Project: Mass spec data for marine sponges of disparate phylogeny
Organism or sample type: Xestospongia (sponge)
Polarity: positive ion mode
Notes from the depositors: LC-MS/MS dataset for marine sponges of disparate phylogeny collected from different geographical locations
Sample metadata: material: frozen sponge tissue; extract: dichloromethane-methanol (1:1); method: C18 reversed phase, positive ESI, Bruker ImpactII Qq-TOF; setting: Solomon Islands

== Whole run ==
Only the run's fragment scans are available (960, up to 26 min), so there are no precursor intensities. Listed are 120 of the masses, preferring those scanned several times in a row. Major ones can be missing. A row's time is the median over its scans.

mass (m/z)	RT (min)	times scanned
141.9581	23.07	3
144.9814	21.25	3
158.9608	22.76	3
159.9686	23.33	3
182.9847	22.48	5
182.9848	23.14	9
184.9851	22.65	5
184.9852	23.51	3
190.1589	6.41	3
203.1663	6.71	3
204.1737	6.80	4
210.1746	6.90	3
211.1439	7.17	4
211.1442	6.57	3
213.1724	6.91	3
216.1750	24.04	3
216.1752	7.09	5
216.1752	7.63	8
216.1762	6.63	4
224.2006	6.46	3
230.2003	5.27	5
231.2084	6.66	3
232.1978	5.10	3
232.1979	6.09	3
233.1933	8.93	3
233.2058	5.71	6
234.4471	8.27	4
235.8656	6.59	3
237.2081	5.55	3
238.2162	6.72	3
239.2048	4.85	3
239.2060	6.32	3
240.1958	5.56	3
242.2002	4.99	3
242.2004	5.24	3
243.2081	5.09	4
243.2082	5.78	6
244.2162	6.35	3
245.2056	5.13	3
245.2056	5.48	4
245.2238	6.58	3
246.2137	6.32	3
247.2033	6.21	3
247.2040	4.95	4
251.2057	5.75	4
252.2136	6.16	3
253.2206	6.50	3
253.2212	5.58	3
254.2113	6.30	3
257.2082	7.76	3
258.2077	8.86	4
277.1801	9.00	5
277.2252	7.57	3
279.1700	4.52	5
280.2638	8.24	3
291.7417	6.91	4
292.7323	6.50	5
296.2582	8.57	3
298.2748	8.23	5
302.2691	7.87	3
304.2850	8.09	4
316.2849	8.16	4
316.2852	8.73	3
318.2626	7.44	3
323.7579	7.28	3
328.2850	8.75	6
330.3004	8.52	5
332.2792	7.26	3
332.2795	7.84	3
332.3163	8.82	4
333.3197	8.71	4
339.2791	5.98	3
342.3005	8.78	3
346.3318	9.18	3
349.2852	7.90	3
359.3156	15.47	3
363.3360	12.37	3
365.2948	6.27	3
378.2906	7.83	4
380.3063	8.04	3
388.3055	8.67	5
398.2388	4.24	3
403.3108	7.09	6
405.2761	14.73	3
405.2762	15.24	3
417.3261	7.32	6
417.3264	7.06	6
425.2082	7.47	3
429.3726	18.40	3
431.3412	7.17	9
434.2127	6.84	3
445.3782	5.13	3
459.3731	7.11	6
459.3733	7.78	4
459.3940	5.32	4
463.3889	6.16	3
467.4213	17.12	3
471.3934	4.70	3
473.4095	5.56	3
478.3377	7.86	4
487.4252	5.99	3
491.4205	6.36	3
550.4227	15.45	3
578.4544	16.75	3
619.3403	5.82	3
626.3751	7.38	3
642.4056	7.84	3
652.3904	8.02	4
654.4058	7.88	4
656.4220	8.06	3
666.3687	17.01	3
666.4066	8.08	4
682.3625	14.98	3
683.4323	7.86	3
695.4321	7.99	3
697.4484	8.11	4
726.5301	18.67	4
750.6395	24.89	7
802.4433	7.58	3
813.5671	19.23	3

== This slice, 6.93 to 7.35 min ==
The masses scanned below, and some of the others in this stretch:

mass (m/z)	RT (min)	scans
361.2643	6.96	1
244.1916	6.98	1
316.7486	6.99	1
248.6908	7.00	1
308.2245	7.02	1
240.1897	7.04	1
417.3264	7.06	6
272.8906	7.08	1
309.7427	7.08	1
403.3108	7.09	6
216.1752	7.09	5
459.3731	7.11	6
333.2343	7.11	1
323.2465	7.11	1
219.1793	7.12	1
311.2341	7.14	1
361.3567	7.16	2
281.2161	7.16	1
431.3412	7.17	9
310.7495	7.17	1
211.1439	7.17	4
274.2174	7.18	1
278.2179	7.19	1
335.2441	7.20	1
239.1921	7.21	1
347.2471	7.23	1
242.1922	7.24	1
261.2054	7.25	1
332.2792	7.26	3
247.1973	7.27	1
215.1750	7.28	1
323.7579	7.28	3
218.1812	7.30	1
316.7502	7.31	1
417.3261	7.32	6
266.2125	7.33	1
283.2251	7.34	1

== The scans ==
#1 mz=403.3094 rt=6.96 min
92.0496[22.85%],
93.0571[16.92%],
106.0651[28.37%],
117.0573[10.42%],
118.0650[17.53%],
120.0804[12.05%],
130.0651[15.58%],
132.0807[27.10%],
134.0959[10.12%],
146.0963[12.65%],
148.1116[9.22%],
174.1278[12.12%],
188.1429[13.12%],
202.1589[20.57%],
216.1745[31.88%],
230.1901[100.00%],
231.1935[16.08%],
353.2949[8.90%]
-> Tentative composition C28H39N2+. Another ion of the same compound would help confirm this. Confidence 0.51.
Annotated peaks: 353.2949 = C24H37N2+ (loss of C4H2); 118.0650 = C8H8N+; 106.0651 = C7H8N+; 92.0496 = C6H6N+

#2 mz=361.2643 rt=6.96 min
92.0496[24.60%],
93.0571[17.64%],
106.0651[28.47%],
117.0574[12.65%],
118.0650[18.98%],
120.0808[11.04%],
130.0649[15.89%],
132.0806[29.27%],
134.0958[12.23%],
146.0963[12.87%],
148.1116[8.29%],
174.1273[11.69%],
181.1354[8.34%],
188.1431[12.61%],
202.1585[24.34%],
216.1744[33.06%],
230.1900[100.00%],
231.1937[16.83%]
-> By mass alone: 118.0650 C8H8N+, 106.0651 C7H8N+, 92.0496 C6H6N+. Formula candidates: C25H33N2+ 0.40. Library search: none.

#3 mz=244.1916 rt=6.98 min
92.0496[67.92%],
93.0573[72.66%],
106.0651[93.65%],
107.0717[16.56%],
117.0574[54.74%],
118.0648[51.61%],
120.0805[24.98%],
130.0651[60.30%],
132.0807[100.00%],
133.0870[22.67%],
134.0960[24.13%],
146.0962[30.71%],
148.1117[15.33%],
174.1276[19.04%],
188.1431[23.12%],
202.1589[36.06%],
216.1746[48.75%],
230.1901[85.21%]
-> Ion C13H26NO3+, likely [M+H]+ of C13H25NO3; structure open. A better scan would help confirm this. Confidence 0.80.
Structure candidates for C13H25NO3 [M+H]+, most likely first: 13-amino-13-oxotridecanoic acid, NC(=O)CCCCCCCCCCCC(=O)O (in silico) 17%; something else 83%
Annotated peaks: 118.0648 = C8H8N+; 106.0651 = C7H8N+; 92.0496 = C6H6N+

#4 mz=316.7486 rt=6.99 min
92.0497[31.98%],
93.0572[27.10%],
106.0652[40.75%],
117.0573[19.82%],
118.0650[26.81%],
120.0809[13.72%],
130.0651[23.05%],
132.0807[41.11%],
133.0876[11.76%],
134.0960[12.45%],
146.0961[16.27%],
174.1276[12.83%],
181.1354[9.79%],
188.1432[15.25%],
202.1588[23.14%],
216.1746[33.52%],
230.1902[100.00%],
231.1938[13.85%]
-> By mass alone: 106.0652 C7H8N+, 92.0497 C6H6N+. Formula: undetermined. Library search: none.

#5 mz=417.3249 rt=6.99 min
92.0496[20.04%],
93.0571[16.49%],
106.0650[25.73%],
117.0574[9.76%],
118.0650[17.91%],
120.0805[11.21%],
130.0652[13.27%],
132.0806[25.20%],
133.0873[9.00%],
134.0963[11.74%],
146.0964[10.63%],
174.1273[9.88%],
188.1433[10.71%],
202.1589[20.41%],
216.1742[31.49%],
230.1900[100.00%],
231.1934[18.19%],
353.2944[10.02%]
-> By mass alone: 118.0650 C8H8N+, 106.0650 C7H8N+, 92.0496 C6H6N+. Formula candidates: C29H41N2+ 0.29. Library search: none.

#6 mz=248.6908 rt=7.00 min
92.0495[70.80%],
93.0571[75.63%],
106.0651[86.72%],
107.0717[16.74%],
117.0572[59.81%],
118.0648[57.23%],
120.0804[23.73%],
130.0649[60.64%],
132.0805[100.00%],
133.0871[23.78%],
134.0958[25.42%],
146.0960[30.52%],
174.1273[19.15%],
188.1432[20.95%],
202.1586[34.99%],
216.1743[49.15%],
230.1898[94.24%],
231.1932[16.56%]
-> Formula: undetermined. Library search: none.

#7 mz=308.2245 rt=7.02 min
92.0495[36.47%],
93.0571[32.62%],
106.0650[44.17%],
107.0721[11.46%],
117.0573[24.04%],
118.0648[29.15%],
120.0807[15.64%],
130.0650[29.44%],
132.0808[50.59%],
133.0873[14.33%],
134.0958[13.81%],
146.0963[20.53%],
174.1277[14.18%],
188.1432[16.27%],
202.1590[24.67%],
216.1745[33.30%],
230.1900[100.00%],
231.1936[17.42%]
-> By mass alone: 106.0650 C7H8N+, 92.0495 C6H6N+. Formula: undetermined. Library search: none.

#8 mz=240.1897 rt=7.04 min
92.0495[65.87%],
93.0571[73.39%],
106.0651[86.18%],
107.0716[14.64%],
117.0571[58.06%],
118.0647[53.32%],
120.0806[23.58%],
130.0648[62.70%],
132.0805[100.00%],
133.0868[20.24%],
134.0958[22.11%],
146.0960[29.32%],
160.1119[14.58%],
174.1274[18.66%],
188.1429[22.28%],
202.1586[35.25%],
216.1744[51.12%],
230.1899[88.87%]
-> Formula: undetermined. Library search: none.

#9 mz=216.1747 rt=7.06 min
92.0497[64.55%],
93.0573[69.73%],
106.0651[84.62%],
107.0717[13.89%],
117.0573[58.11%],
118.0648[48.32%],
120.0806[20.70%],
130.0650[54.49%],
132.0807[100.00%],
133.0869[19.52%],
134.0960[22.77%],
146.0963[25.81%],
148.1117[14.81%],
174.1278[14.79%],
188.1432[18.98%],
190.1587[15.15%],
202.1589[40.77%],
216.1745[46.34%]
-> Ion C15H22N+, likely [M+H]+ of C15H21N; structure open. Confidence 0.82.
Annotated peaks: 118.0648 = C8H8N+ (loss of C7H14); 106.0651 = C7H8N+ (loss of C8H14); 92.0497 = C6H6N+ (loss of C9H16)

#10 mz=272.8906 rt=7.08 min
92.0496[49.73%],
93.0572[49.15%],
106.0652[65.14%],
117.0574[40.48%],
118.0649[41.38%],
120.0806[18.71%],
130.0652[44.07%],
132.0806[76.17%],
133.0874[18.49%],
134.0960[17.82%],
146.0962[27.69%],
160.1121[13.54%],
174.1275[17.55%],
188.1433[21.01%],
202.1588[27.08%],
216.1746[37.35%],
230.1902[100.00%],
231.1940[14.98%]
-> Formula: undetermined. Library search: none.

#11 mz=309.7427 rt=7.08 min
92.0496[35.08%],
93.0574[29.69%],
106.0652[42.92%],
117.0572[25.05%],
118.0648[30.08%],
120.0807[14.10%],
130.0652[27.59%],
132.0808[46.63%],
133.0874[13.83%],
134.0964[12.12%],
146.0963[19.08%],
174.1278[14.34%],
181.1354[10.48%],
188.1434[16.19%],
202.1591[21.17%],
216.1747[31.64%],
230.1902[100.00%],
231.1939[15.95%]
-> By mass alone: 106.0652 C7H8N+, 92.0496 C6H6N+. Formula: undetermined. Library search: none.

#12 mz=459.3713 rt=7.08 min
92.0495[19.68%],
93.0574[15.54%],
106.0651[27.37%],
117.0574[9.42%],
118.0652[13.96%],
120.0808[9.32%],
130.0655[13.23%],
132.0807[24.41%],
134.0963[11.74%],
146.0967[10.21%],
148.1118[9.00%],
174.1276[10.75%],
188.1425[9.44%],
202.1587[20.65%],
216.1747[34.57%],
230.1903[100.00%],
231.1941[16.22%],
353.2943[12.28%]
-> The ion at 230.1903 would be the monomer if this is a proton-bound dimer. By mass alone: 118.0652 C8H8N+, 106.0651 C7H8N+, 92.0495 C6H6N+. Formula candidates: C32H47N2+ 0.10. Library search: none.

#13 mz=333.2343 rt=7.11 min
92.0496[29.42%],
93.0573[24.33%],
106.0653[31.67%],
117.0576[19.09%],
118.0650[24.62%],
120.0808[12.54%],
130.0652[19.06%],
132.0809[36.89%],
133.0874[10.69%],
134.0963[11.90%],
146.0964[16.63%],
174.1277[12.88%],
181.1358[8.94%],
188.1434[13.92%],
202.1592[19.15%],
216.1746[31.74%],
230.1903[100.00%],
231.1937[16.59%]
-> By mass alone: 118.0650 C8H8N+, 106.0653 C7H8N+, 92.0496 C6H6N+. Formula candidates: C23H29N2+ 0.15. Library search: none.

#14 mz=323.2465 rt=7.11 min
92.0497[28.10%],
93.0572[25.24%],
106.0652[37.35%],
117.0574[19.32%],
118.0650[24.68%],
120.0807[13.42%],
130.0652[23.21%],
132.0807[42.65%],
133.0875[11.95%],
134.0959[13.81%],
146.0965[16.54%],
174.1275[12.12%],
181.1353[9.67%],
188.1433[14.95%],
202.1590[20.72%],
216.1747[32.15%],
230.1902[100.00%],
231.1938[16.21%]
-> Tentative composition C22H31N2+. Confidence 0.60.
Annotated peaks: 118.0650 = C8H8N+; 106.0652 = C7H8N+; 92.0497 = C6H6N+

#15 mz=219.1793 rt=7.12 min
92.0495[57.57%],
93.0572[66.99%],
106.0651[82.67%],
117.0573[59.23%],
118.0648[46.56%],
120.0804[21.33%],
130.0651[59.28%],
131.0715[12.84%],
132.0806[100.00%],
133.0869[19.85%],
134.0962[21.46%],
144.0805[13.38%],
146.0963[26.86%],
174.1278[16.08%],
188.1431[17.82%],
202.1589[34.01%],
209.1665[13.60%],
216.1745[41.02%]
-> Formula: undetermined. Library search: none.

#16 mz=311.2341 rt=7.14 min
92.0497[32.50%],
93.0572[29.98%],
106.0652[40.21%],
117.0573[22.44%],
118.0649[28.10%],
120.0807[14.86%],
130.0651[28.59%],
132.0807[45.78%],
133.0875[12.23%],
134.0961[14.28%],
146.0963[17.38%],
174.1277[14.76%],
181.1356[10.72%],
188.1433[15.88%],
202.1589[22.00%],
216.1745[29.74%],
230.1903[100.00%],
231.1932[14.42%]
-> By mass alone: 106.0652 C7H8N+, 92.0497 C6H6N+. Formula candidates: C17H31N2O3+ 0.09. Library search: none.

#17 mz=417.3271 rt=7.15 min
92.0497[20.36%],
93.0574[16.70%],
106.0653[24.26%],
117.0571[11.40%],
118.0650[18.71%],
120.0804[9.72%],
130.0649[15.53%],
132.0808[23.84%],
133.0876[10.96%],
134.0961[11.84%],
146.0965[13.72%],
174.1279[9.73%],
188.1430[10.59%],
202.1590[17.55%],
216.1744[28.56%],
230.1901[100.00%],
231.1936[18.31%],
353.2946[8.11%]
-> By mass alone: 118.0650 C8H8N+, 106.0653 C7H8N+, 92.0497 C6H6N+. Formula candidates: C29H41N2+ 0.44. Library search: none.

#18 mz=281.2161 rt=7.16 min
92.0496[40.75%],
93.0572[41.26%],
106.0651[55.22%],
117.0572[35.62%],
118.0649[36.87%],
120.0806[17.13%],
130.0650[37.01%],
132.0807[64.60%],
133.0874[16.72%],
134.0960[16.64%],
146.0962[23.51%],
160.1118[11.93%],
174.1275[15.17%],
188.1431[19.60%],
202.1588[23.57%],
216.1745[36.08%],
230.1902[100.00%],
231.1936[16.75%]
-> Formula: undetermined. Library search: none.

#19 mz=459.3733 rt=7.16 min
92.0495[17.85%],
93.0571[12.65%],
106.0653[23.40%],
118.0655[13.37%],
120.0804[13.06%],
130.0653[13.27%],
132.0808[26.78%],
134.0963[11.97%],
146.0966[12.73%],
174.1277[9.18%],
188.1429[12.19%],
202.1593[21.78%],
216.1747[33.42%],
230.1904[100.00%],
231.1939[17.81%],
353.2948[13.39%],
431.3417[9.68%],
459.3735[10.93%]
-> The ion at 230.1904 would be the monomer if this is a proton-bound dimer. By mass alone: 118.0655 C8H8N+, 106.0653 C7H8N+, 92.0495 C6H6N+. Formula candidates: C32H47N2+ 0.38. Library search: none.

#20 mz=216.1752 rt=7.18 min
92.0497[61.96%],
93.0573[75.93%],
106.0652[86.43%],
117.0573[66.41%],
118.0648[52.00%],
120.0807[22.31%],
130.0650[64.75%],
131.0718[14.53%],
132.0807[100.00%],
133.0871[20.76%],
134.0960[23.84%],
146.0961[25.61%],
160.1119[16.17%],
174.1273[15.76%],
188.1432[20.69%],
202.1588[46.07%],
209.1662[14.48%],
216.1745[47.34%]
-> Ion C15H22N+, likely [M+H]+ of C15H21N; structure open. Confidence 0.82.
Annotated peaks: 118.0648 = C8H8N+ (loss of C7H14); 106.0652 = C7H8N+ (loss of C8H14); 92.0497 = C6H6N+ (loss of C9H16)

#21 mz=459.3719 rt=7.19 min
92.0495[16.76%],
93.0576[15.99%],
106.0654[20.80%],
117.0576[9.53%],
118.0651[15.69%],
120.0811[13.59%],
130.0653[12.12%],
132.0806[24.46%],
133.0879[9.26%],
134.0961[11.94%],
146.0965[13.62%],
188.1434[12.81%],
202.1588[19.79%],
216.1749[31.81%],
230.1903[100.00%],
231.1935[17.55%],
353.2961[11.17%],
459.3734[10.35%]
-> The ion at 230.1903 would be the monomer if this is a proton-bound dimer. By mass alone: 118.0651 C8H8N+, 106.0654 C7H8N+, 92.0495 C6H6N+. Formula candidates: C32H47N2+ 0.29. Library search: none.

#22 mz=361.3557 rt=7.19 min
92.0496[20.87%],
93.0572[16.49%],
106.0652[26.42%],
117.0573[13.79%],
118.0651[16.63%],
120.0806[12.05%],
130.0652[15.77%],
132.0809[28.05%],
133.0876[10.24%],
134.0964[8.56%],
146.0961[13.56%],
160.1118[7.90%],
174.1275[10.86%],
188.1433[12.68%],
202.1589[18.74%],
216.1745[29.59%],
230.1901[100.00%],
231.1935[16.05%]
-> By mass alone: 118.0651 C8H8N+, 106.0652 C7H8N+, 92.0496 C6H6N+. Formula: undetermined. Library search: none.

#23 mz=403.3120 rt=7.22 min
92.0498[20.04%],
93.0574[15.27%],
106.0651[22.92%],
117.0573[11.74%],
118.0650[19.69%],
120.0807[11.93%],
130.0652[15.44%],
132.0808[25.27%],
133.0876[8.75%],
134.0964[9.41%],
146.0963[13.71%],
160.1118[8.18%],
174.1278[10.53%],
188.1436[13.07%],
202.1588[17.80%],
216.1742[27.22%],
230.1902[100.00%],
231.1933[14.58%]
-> By mass alone: 118.0650 C8H8N+, 106.0651 C7H8N+, 92.0498 C6H6N+. Formula candidates: C28H39N2+ 0.16. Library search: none.

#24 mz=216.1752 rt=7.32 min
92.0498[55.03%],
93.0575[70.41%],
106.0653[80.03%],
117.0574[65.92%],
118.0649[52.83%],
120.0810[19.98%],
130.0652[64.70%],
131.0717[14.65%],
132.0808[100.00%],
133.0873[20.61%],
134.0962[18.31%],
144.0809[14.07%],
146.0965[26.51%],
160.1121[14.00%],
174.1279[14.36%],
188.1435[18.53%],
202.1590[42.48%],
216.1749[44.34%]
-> Ion C15H22N+, likely [M+H]+ of C15H21N; structure open. Confidence 0.82.
Annotated peaks: 118.0649 = C8H8N+ (loss of C7H14); 106.0653 = C7H8N+ (loss of C8H14); 92.0498 = C6H6N+ (loss of C9H16)

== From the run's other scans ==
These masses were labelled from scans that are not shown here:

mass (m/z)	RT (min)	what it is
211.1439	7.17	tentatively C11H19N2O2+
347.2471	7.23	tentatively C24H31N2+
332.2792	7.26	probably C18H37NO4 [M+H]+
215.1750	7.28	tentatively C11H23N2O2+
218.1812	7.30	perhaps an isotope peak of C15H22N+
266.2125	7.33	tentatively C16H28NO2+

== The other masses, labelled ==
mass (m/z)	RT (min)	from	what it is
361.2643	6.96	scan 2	not assigned
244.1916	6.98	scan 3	probably C13H25NO3 [M+H]+
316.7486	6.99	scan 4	not assigned
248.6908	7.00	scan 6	not assigned
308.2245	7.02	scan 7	not assigned
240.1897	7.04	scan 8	not assigned
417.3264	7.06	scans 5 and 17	not assigned
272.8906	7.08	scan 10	not assigned
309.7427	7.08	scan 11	not assigned
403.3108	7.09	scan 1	tentatively C28H39N2+
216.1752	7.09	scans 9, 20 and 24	probably C15H21N [M+H]+
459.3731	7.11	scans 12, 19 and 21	not assigned
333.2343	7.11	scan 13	not assigned
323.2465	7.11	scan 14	tentatively C22H31N2+
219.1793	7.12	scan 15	not assigned
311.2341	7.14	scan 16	not assigned
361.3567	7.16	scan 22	not assigned
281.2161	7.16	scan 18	not assigned
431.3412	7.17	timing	probably [2M+H]+ of the molecule that gives 216.1752 (C15H21N)
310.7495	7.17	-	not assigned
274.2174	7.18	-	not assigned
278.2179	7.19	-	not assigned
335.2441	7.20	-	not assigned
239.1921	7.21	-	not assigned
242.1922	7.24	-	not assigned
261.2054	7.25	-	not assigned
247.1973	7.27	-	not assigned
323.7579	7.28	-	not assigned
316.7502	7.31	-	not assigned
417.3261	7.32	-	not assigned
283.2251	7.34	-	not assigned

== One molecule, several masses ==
- At 7.09 min, 2 masses probably come from one molecule, C15H21N: 216.1752 [M+H]+ and 431.3412 [2M+H]+.